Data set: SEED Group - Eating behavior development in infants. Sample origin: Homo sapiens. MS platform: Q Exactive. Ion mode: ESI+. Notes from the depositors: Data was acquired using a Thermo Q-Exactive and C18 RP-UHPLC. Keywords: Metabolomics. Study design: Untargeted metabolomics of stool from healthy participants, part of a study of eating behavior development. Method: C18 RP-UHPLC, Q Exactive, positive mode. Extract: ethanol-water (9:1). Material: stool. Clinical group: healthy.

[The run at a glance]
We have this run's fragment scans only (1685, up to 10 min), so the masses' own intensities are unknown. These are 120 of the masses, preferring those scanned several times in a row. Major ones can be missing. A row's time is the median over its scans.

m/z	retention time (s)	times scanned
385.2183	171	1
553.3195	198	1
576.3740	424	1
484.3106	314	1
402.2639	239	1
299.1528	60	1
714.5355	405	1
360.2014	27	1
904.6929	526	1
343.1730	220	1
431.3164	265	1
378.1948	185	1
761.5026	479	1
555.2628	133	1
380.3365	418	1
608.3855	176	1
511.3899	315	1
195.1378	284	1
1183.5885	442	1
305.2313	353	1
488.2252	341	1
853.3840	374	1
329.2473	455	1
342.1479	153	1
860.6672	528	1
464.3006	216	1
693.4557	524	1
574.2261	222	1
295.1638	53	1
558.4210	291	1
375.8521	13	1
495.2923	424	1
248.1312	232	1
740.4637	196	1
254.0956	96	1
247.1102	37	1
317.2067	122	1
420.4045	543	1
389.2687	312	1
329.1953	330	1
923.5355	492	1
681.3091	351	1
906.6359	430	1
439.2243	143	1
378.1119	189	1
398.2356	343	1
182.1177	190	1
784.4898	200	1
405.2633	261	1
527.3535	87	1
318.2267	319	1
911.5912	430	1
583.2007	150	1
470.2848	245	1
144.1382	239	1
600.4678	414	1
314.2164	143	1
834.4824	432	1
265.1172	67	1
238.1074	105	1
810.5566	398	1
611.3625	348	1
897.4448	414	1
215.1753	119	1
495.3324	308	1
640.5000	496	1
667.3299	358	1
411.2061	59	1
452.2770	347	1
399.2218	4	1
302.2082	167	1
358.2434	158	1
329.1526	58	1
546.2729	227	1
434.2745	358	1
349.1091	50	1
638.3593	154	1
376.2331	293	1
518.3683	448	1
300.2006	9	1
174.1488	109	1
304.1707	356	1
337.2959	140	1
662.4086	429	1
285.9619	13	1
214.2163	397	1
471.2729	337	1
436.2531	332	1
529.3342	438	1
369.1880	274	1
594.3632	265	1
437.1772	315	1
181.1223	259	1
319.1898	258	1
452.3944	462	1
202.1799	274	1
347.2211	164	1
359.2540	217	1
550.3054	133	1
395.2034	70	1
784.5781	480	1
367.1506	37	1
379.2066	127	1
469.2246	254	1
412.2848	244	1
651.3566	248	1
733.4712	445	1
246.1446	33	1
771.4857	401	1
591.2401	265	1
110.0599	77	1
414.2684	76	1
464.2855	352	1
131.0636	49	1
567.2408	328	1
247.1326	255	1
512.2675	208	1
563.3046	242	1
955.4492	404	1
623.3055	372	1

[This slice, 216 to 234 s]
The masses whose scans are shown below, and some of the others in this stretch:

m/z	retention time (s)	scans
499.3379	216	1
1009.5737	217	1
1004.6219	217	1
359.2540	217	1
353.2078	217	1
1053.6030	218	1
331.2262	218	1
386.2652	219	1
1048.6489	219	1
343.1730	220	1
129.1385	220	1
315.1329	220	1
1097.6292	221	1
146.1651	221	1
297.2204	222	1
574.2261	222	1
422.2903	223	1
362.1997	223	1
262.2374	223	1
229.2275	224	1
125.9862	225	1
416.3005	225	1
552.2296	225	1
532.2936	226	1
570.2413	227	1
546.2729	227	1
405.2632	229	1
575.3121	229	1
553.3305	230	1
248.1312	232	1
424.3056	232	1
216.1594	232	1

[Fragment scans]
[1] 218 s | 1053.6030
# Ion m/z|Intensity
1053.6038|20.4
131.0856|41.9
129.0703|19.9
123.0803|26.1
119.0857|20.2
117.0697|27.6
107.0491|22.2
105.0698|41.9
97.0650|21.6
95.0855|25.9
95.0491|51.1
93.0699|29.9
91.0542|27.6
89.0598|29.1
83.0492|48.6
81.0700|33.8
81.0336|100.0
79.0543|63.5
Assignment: Tentatively OCCOCCOCCOCCOCCOCCOCCOCCOCCOCCOCCOCCOCCOCCOCCOCCOCCOCCOCCOCCOCCOCCOCCO (C46H94O24, [M+Na]+). Another ion of the same compound would help confirm this. Confidence 0.60.
Peak assignments:
- 1053.6038 precursor
- 131.0856 C10H11+
- 129.0703 C10H9+
- 123.0803 C8H11O+
- 119.0857 C9H11+
- 117.0697 C9H9+
- 107.0491 C7H7O+
- 105.0698 C8H9+
- 97.0650 C6H9O+
- 95.0855 C7H11+
- 95.0491 C6H7O+
- 93.0699 C7H9+
- 91.0542 C7H7+
- 89.0598 C4H9O2+
- 83.0492 C5H7O+
- 81.0700 C6H9+
- 81.0336 C5H5O+
- 79.0543 C6H7+

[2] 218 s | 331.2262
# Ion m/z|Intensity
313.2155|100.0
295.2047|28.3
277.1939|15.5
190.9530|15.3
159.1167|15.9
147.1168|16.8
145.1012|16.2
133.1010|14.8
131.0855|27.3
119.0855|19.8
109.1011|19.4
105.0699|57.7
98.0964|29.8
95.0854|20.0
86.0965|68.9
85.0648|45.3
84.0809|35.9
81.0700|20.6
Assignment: Neutral losses: H2O to 313.2155, 2 H2O to 295.2047, 3 H2O to 277.1939. Small ions: 159.1167 C12H15+, 147.1168 C11H15+, 145.1012 C11H13+, 131.0855 C10H11+, 119.0855 C9H11+, 109.1011 C8H13+, 105.0699 C8H9+, 98.0964 C6H12N+, 95.0854 C7H11+, 86.0965 C5H12N+, 85.0648 C5H9O+, 84.0809 C5H10N+, 81.0700 C6H9+. Often a marker: 86.0965 (leucine or isoleucine immonium), 84.0809 (lysine or pipecolate immonium); isomers are possible. No formula scored well. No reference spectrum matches.

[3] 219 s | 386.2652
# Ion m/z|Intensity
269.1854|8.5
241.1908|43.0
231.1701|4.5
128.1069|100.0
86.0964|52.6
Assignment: Likely formula C19H35N3O5 ([M+H]+, ion C19H36N3O5+). Confidence 0.75. Class: Carboxylic acids and derivatives.
Peak assignments:
- 269.1854 C14H25N2O3+
- 241.1908 C13H25N2O2+
- 231.1701 C11H23N2O3+
- 128.1069 C7H14NO+
- 86.0964 C5H12N+

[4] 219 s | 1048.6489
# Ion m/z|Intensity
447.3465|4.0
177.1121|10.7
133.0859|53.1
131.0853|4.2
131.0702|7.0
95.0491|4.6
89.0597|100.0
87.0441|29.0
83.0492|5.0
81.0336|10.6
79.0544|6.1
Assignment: Elutes with scan 1, and together they fit one molecule, C46H94O24, as [M+Na]+ there and [M+NH4]+ here. Tentatively OCCOCCOCCOCCOCCOCCOCCOCCOCCOCCOCCOCCOCCOCCOCCOCCOCCOCCOCCOCCOCCOCCOCCO (C46H94O24, [M+NH4]+). A better scan would help confirm this. Confidence 0.59.
Structure candidates for C46H94O24 [M+NH4]+, most likely first:
- OCCOCCOCCOCCOCCOCCOCCOCCOCCOCCOCCOCCOCCOCCOCCOCCOCCOCCOCCOCCOCCOCCOCCO 59%
- something else 41%
Peak assignments:
- 447.3465 C28H47O4+
- 177.1121 C8H17O4+
- 131.0853 C10H11+
- 131.0702 C6H11O3+
- 95.0491 C6H7O+
- 89.0597 C4H9O2+
- 87.0441 C4H7O2+
- 83.0492 C5H7O+
- 81.0336 C5H5O+
- 79.0544 C6H7+

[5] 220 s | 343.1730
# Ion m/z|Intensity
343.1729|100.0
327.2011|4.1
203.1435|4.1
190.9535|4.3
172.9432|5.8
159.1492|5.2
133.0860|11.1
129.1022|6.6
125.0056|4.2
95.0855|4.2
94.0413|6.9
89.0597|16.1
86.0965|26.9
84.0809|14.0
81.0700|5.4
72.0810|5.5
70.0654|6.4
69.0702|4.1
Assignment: Small ions: 159.1492 C8H19N2O+, 129.1022 C6H13N2O+, 95.0855 C7H11+, 89.0597 C4H9O2+, 86.0965 C5H12N+, 84.0809 C5H10N+, 81.0700 C6H9+, 72.0810 C4H10N+, 70.0654 C4H8N+, 69.0702 C5H9+. Often a marker: 89.0597 (polyethylene glycol unit), 86.0965 (leucine or isoleucine immonium), 84.0809 (lysine or pipecolate immonium); isomers are possible. No formula scored well. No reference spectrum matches.

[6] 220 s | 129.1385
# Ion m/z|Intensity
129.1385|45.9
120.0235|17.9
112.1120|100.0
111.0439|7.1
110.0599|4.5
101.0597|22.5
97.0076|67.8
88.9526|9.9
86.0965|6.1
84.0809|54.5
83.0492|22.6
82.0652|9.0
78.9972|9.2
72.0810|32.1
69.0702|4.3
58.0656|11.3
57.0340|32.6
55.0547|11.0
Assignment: Likely formula C7H16N2 ([M+H]+, ion C7H17N2+). Confidence 0.83.
Peak assignments:
- 129.1385 precursor
- 112.1120 C7H14N+
- 86.0965 C5H12N+
- 84.0809 C5H10N+
- 72.0810 C4H10N+
- 69.0702 C5H9+
- 58.0656 C3H8N+
- 55.0547 C4H7+

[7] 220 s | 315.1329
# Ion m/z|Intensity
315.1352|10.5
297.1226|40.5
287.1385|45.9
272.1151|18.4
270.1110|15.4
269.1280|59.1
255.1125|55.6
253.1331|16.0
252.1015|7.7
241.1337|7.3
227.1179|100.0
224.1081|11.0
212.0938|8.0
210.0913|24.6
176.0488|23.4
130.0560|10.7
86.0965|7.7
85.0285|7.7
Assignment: Likely formula C17H18N2O4 ([M+H]+, ion C17H19N2O4+). Confidence 0.94. Class: Tetrapyrroles and derivatives.
Structure candidates for C17H18N2O4 [M+H]+, most likely first:
- C=CC1=C(C)C(=O)NC1=Cc1[nH]c(C=O)c(CCC(=O)O)c1C 18%
- C=CC1=C(C)C(=Cc2[nH]c(C=O)c(CCC(=O)O)c2C)NC1=O 9%
- something else 73%
Peak assignments:
- 315.1352 precursor
- 297.1226 C17H17N2O3+
- 287.1385 C16H19N2O3+
- 272.1151 C15H16N2O3+•
- 269.1280 C16H17N2O2+
- 255.1125 C15H15N2O2+
- 253.1331 C16H17N2O+
- 252.1015 C16H14NO2+
- 241.1337 C15H17N2O+
- 227.1179 C14H15N2O+
- 210.0913 C14H12NO+
- 86.0965 C5H12N+
- 85.0285 C4H5O2+

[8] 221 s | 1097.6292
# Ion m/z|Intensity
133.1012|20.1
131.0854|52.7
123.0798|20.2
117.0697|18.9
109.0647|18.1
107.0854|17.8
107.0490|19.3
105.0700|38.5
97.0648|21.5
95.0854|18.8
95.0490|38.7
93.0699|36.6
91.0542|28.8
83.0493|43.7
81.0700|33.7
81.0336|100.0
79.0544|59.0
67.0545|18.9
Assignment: Tentatively OCCOCCOCCOCCOCCOCCOCCOCCOCCOCCOCCOCCOCCOCCOCCOCCOCCOCCOCCOCCOCCOCCOCCOCCO (C48H98O25, [M+Na]+). Another ion of the same compound would help confirm this. Confidence 0.64.
Peak assignments:
- 131.0854 C10H11+
- 123.0798 C8H11O+
- 117.0697 C9H9+
- 109.0647 C7H9O+
- 107.0854 C8H11+
- 107.0490 C7H7O+
- 105.0700 C8H9+
- 97.0648 C6H9O+
- 95.0854 C7H11+
- 95.0490 C6H7O+
- 93.0699 C7H9+
- 91.0542 C7H7+
- 83.0493 C5H7O+
- 81.0700 C6H9+
- 81.0336 C5H5O+
- 79.0544 C6H7+
- 67.0545 C5H7+

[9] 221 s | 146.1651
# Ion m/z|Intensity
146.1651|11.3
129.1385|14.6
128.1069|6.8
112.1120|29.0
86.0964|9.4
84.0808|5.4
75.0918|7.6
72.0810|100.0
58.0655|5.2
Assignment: spermidine, C7H19N3, [M+H]+, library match (level 2). SMILES NCCCNCCCCN A positional isomer or stereoisomer could give the same spectrum. (Organic nitrogen compounds > Organonitrogen compounds).
Peak assignments:
- 146.1651 precursor
- 129.1385 C7H17N2+
- 75.0918 C3H11N2+
- 72.0810 C4H10N+ from *CCCCN
- 58.0655 C3H8N+

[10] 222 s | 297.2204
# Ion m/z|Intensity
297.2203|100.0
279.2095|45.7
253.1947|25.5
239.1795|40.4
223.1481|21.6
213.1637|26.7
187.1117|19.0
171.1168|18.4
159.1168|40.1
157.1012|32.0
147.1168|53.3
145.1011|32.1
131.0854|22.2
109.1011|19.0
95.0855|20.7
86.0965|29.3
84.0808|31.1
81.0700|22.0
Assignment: Neutral losses: H2O to 279.2095. Small ions: 171.1168 C13H15+, 159.1168 C12H15+, 157.1012 C12H13+, 147.1168 C11H15+, 145.1011 C11H13+, 131.0854 C10H11+, 109.1011 C8H13+, 95.0855 C7H11+, 86.0965 C5H12N+, 84.0808 C5H10N+, 81.0700 C6H9+. Often a marker: 86.0965 (leucine or isoleucine immonium), 84.0808 (lysine or pipecolate immonium); isomers are possible. No formula scored well. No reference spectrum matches.

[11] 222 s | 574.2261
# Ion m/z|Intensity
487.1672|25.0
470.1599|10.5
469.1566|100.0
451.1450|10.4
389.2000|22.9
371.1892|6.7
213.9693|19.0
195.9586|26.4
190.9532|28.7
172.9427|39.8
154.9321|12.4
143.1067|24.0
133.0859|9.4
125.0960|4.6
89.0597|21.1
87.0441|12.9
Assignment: Small ions: 143.1067 C8H15O2+, 89.0597 C4H9O2+, 87.0441 C4H7O2+. Often a marker: 89.0597 (polyethylene glycol unit); isomers are possible. No formula scored well. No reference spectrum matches.

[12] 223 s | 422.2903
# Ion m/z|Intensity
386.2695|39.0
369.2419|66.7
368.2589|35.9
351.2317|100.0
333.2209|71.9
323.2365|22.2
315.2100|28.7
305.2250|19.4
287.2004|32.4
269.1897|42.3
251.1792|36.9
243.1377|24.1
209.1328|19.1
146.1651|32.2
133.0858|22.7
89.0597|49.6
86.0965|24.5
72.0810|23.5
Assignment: Ion C24H40NO5+; neutral C24H39NO5, RDBE 6; structure open.
Peak assignments:
- 386.2695 C24H36NO3+
- 369.2419 C24H33O3+
- 368.2589 C24H34NO2+
- 351.2317 C24H31O2+
- 333.2209 C24H29O+
- 323.2365 C23H31O+
- 305.2250 C23H29+
- 287.2004 C19H27O2+
- 209.1328 C16H17+
- 86.0965 C5H12N+
- 72.0810 C4H10N+

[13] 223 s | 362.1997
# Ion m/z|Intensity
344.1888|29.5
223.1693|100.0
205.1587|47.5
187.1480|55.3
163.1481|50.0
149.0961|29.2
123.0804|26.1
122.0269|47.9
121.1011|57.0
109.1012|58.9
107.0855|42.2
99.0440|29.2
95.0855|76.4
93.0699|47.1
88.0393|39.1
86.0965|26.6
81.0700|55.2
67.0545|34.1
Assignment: Likely formula C17H31NO5S ([M+H]+, ion C17H32NO5S+). Confidence 0.75.
Peak assignments:
- 344.1888 C17H30NO4S+
- 223.1693 C14H23O2+
- 205.1587 C14H21O+
- 187.1480 C14H19+
- 163.1481 C12H19+
- 149.0961 C10H13O+
- 123.0804 C8H11O+
- 122.0269 C3H8NO2S+
- 121.1011 C9H13+
- 109.1012 C8H13+
- 107.0855 C8H11+
- 99.0440 C5H7O2+
- 95.0855 C7H11+
- 93.0699 C7H9+
- 88.0393 C3H6NO2+
- 86.0965 C5H12N+
- 81.0700 C6H9+
- 67.0545 C5H7+

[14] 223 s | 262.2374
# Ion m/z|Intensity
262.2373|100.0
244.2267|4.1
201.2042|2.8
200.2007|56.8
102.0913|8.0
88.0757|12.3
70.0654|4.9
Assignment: Composition C14H32NO3+; not identified further. Confidence 1.00. Class: Organonitrogen compounds.
Peak assignments:
- 262.2373 precursor
- 244.2267 C14H30NO2+
- 200.2007 C12H26NO+
- 102.0913 C5H12NO+
- 88.0757 C4H10NO+
- 70.0654 C4H8N+

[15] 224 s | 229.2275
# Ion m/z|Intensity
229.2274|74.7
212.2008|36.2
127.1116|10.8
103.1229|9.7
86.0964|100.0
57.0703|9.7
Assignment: [M+H]+ of C13H28N2O; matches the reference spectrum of C(C)CCCCCC(=O)NCCCCCN.
Peak assignments:
- 229.2274 precursor
- 212.2008 C13H26NO+
- 127.1116 C8H15O+ from *C(=O)CCCCCCC
- 103.1229 C5H15N2+ from *NCCCCCN
- 86.0964 C5H12N+ from *CCCCCN
- 57.0703 C4H9+ from *CCCC

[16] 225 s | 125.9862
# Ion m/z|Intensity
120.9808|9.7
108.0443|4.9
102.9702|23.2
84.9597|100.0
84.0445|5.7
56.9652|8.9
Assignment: Probably not a sample metabolite as such: calcium adduct ion, CaC3H4NO2+. Confidence 0.65.

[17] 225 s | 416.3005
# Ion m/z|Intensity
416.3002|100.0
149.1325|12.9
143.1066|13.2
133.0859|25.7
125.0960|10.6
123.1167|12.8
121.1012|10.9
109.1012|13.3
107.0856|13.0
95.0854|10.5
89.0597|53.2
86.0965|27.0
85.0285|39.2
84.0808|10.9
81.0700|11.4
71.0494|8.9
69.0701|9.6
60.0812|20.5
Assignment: Lipid: CAR 15:1;O2 (C22H41NO6, [M+H]+).
Peak assignments:
- 416.3002 precursor
- 149.1325 C11H17+
- 143.1066 C8H15O2+
- 125.0960 C8H13O+
- 123.1167 C9H15+
- 121.1012 C9H13+
- 109.1012 C8H13+
- 107.0856 C8H11+
- 95.0854 C7H11+
- 86.0965 C5H12N+
- 85.0285 C4H5O2+
- 84.0808 C5H10N+
- 81.0700 C6H9+
- 71.0494 C4H7O+
- 69.0701 C5H9+
- 60.0812 C3H10N+

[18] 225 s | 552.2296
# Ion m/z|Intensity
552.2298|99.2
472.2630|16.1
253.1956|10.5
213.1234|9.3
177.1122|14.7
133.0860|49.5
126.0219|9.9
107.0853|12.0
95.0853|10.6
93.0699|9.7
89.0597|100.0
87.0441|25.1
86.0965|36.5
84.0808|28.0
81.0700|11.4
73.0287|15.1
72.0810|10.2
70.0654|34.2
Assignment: Neutral losses: HPO3 to 472.2630. Small ions: 107.0853 C8H11+, 95.0853 C7H11+, 93.0699 C7H9+, 89.0597 C4H9O2+, 87.0441 C4H7O2+, 86.0965 C5H12N+, 84.0808 C5H10N+, 81.0700 C6H9+, 73.0287 C3H5O2+, 72.0810 C4H10N+, 70.0654 C4H8N+. Often a marker: 89.0597 (polyethylene glycol unit), 86.0965 (leucine or isoleucine immonium), 84.0808 (lysine or pipecolate immonium); isomers are possible. No formula scored well. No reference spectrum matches.

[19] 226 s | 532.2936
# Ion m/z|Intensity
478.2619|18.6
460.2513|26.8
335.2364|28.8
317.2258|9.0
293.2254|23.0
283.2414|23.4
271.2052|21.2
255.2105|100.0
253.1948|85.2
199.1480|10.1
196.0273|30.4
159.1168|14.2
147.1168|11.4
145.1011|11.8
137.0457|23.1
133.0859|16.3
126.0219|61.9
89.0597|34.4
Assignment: Likely formula C26H45NO8S ([M+H]+, ion C26H46NO8S+). Confidence 0.91. Class: Steroids and steroid derivatives.
Peak assignments:
- 478.2619 C26H40NO5S+
- 460.2513 C26H38NO4S+
- 335.2364 C24H31O+
- 317.2258 C24H29+
- 283.2414 C21H31+
- 271.2052 C19H27O+
- 255.2105 C19H27+
- 253.1948 C19H25+
- 199.1480 C15H19+
- 196.0273 C5H10NO5S+
- 159.1168 C12H15+
- 147.1168 C11H15+
- 145.1011 C11H13+
- 126.0219 C2H8NO3S+
- 89.0597 C4H9O2+

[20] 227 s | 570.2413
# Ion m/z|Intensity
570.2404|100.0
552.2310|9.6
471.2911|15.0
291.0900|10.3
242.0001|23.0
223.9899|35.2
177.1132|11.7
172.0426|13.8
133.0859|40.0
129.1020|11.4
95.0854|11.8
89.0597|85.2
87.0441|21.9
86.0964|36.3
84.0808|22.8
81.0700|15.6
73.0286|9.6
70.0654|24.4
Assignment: Neutral losses: H2O to 552.2310. Small ions: 129.1020 C6H13N2O+, 95.0854 C7H11+, 89.0597 C4H9O2+, 87.0441 C4H7O2+, 86.0964 C5H12N+, 84.0808 C5H10N+, 81.0700 C6H9+, 73.0286 C3H5O2+, 70.0654 C4H8N+. Often a marker: 89.0597 (polyethylene glycol unit), 86.0964 (leucine or isoleucine immonium), 84.0808 (lysine or pipecolate immonium); isomers are possible. No formula scored well. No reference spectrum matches.

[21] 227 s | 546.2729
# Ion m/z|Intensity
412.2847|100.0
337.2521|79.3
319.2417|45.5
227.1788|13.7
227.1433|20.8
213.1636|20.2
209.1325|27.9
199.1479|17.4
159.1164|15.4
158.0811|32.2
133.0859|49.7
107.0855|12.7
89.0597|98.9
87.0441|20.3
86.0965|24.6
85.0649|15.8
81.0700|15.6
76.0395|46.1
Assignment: Ion formula probably C26H44NO9S+. Confidence 0.85. Class: Steroids and steroid derivatives.
Peak assignments:
- 337.2521 C24H33O+
- 319.2417 C24H31+
- 227.1788 C17H23+
- 227.1433 C16H19O+
- 213.1636 C16H21+
- 209.1325 C16H17+
- 199.1479 C15H19+
- 159.1164 C12H15+
- 158.0811 C7H12NO3+
- 107.0855 C8H11+
- 89.0597 C4H9O2+
- 87.0441 C4H7O2+
- 86.0965 C5H12N+
- 85.0649 C5H9O+
- 81.0700 C6H9+
- 76.0395 C2H6NO2+

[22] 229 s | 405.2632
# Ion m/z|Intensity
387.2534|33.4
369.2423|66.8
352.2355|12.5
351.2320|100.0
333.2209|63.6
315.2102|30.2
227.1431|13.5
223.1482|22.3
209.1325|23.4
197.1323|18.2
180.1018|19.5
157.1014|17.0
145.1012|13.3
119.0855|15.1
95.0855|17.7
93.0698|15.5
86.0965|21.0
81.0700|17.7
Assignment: Neutral losses: H2O to 387.2534, 2 H2O to 369.2423, 3 H2O to 351.2320. Small ions: 157.1014 C12H13+, 145.1012 C11H13+, 119.0855 C9H11+, 95.0855 C7H11+, 93.0698 C7H9+, 86.0965 C5H12N+, 81.0700 C6H9+. Often a marker: 86.0965 (leucine or isoleucine immonium); isomers are possible. No formula scored well. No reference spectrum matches.

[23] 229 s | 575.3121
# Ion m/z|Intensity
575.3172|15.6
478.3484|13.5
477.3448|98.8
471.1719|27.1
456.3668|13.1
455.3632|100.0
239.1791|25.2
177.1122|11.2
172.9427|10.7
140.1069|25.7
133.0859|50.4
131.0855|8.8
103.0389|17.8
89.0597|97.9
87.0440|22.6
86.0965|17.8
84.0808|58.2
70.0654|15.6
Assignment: Small ions: 140.1069 C8H14NO+, 131.0855 C10H11+, 103.0389 C4H7O3+, 89.0597 C4H9O2+, 87.0440 C4H7O2+, 86.0965 C5H12N+, 84.0808 C5H10N+, 70.0654 C4H8N+. Often a marker: 89.0597 (polyethylene glycol unit), 86.0965 (leucine or isoleucine immonium), 84.0808 (lysine or pipecolate immonium); isomers are possible. No formula scored well. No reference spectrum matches.

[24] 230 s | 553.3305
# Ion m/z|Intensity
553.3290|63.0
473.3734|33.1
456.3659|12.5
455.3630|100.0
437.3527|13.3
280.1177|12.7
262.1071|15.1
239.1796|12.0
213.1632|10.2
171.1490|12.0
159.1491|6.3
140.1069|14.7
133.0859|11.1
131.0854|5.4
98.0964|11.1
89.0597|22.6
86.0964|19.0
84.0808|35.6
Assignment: Ion formula probably C29H49N2O6S+. Confidence 0.57. Class: Steroids and steroid derivatives.
Peak assignments:
- 553.3290 precursor
- 473.3734 C29H49N2O3+
- 455.3630 C29H47N2O2+
- 280.1177 C14H18NO5+
- 262.1071 C14H16NO4+
- 239.1796 C18H23+
- 213.1632 C16H21+
- 171.1490 C9H19N2O+
- 159.1491 C8H19N2O+
- 140.1069 C8H14NO+
- 131.0854 C10H11+
- 98.0964 C6H12N+
- 86.0964 C5H12N+
- 84.0808 C5H10N+

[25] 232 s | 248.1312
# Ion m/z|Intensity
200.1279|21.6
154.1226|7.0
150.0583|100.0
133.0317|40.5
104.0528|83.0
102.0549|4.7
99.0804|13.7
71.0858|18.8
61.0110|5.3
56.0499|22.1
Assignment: Putatively Met-C6:0 (C11H21NO3S, [M+H]+): CCCCCC(=O)NC(CCSC)C(=O)O.
Peak assignments:
- 200.1279 C10H18NO3+
- 154.1226 C9H16NO+
- 150.0583 C5H12NO2S+ from *NC(CCSC)C(=O)O
- 133.0317 C5H9O2S+ from *C(CCSC)C(=O)O
- 104.0528 C4H10NS+
- 102.0549 C4H8NO2+
- 99.0804 C6H11O+ from *C(=O)CCCCC
- 71.0858 C5H11+ from *CCCCC
- 61.0110 C2H5S+
- 56.0499 C3H6N+

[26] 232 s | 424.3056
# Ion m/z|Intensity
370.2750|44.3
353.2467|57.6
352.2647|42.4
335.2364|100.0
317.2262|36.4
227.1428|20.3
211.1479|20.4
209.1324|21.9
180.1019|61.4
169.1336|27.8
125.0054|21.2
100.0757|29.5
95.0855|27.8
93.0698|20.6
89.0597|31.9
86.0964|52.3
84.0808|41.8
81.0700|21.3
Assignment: Composition C24H42NO5+; not identified further. Confidence 0.99. Class: Steroids and steroid derivatives.
Structure candidates, most likely first:
- 7-Ketodeoxycholic acid, CC(CCC(=O)O)C1CCC2C3C(=O)CC4CC(O)CCC4(C)C3CC(O)C12C as [M+NH4]+ 7%
- CC(CCC(N)=O)C1CCC2C3C(O)C(O)C4CC(O)CCC4(C)C3CC(O)C12C as [M+H]+ (in silico) 6%
- CC(CCC(=O)O)C1CCC2C3C(CC(O)C12C)C1(C)CCC(O)CC1CC3(N)O as [M+H]+ 4%
- something else 83%
Peak assignments:
- 370.2750 C24H36NO2+
- 353.2467 C24H33O2+
- 352.2647 C24H34NO+
- 335.2364 C24H31O+
- 227.1428 C16H19O+
- 211.1479 C16H19+
- 209.1324 C16H17+
- 180.1019 C10H14NO2+
- 100.0757 C5H10NO+
- 95.0855 C7H11+
- 93.0698 C7H9+
- 86.0964 C5H12N+
- 84.0808 C5H10N+
- 81.0700 C6H9+

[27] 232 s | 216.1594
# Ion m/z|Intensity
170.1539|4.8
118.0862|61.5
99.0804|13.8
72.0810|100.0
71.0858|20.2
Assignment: Likely formula C11H21NO3 ([M+H]+, ion C11H22NO3+). Confidence 0.99. Class: Carboxylic acids and derivatives.
Peak assignments:
- 170.1539 C10H20NO+
- 118.0862 C5H12NO2+
- 99.0804 C6H11O+
- 72.0810 C4H10N+
- 71.0858 C5H11+

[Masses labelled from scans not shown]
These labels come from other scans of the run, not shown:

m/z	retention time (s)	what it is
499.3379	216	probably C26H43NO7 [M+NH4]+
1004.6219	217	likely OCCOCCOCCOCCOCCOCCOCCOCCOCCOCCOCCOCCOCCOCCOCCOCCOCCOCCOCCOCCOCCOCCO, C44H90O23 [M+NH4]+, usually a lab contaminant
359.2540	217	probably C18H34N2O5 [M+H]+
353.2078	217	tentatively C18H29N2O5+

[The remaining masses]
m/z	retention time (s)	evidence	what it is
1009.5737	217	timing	probably [M+Na]+ of the molecule that gives 1004.6219 (C44H90O23), usually a lab contaminant
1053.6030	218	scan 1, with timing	probably [M+Na]+ of the molecule that gives 1048.6489 (C46H94O24), usually a lab contaminant
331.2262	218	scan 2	not assigned
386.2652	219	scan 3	probably C19H35N3O5 [M+H]+
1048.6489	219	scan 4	tentatively OCCOCCOCCOCCOCCOCCOCCOCCOCCOCCOCCOCCOCCOCCOCCOCCOCCOCCOCCOCCOCCOCCOCCO, C46H94O24 [M+NH4]+, usually a lab contaminant
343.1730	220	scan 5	not assigned
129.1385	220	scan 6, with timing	probably [M+H-NH3]+ of the molecule that gives 146.1651 (putatively spermidine)
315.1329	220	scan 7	probably C17H18N2O4 [M+H]+
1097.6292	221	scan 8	tentatively OCCOCCOCCOCCOCCOCCOCCOCCOCCOCCOCCOCCOCCOCCOCCOCCOCCOCCOCCOCCOCCOCCOCCOCCO, C48H98O25 [M+Na]+, usually a lab contaminant
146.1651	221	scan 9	putatively spermidine, C7H19N3 [M+H]+
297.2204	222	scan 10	not assigned
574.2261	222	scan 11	not assigned
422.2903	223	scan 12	C24H40NO5+
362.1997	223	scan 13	probably C17H31NO5S [M+H]+
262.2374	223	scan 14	C14H32NO3+
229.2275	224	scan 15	putatively CCCCCCCC(=O)NCCCCCN, C13H28N2O [M+H]+
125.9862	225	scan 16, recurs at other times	probably a calcium adduct ion (perhaps background, or a peak's tail)
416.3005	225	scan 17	CAR 15:1;O2, C22H41NO6 [M+H]+
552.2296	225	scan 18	not assigned
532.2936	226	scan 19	probably C26H45NO8S [M+H]+
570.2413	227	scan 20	not assigned
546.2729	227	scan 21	tentatively C26H44NO9S+
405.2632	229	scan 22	not assigned
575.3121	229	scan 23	not assigned
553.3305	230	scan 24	tentatively C29H49N2O6S+
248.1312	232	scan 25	putatively Met-C6:0, C11H21NO3S [M+H]+
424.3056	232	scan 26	C24H42NO5+
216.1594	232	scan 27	probably C11H21NO3 [M+H]+

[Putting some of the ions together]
- At 217 s, 2 masses probably come from one molecule, likely OCCOCCOCCOCCOCCOCCOCCOCCOCCOCCOCCOCCOCCOCCOCCOCCOCCOCCOCCOCCOCCOCCO (C44H90O23), usually a lab contaminant: 1004.6219 [M+NH4]+ and 1009.5737 [M+Na]+.
- At 219 s, 2 masses probably come from one molecule, tentatively OCCOCCOCCOCCOCCOCCOCCOCCOCCOCCOCCOCCOCCOCCOCCOCCOCCOCCOCCOCCOCCOCCOCCO (C46H94O24), usually a lab contaminant: 1048.6489 [M+NH4]+ and 1053.6030 [M+Na]+.
- At 221 s, 2 masses probably come from one molecule, putatively spermidine (C7H19N3): 146.1651 [M+H]+ and 129.1385 [M+H-NH3]+.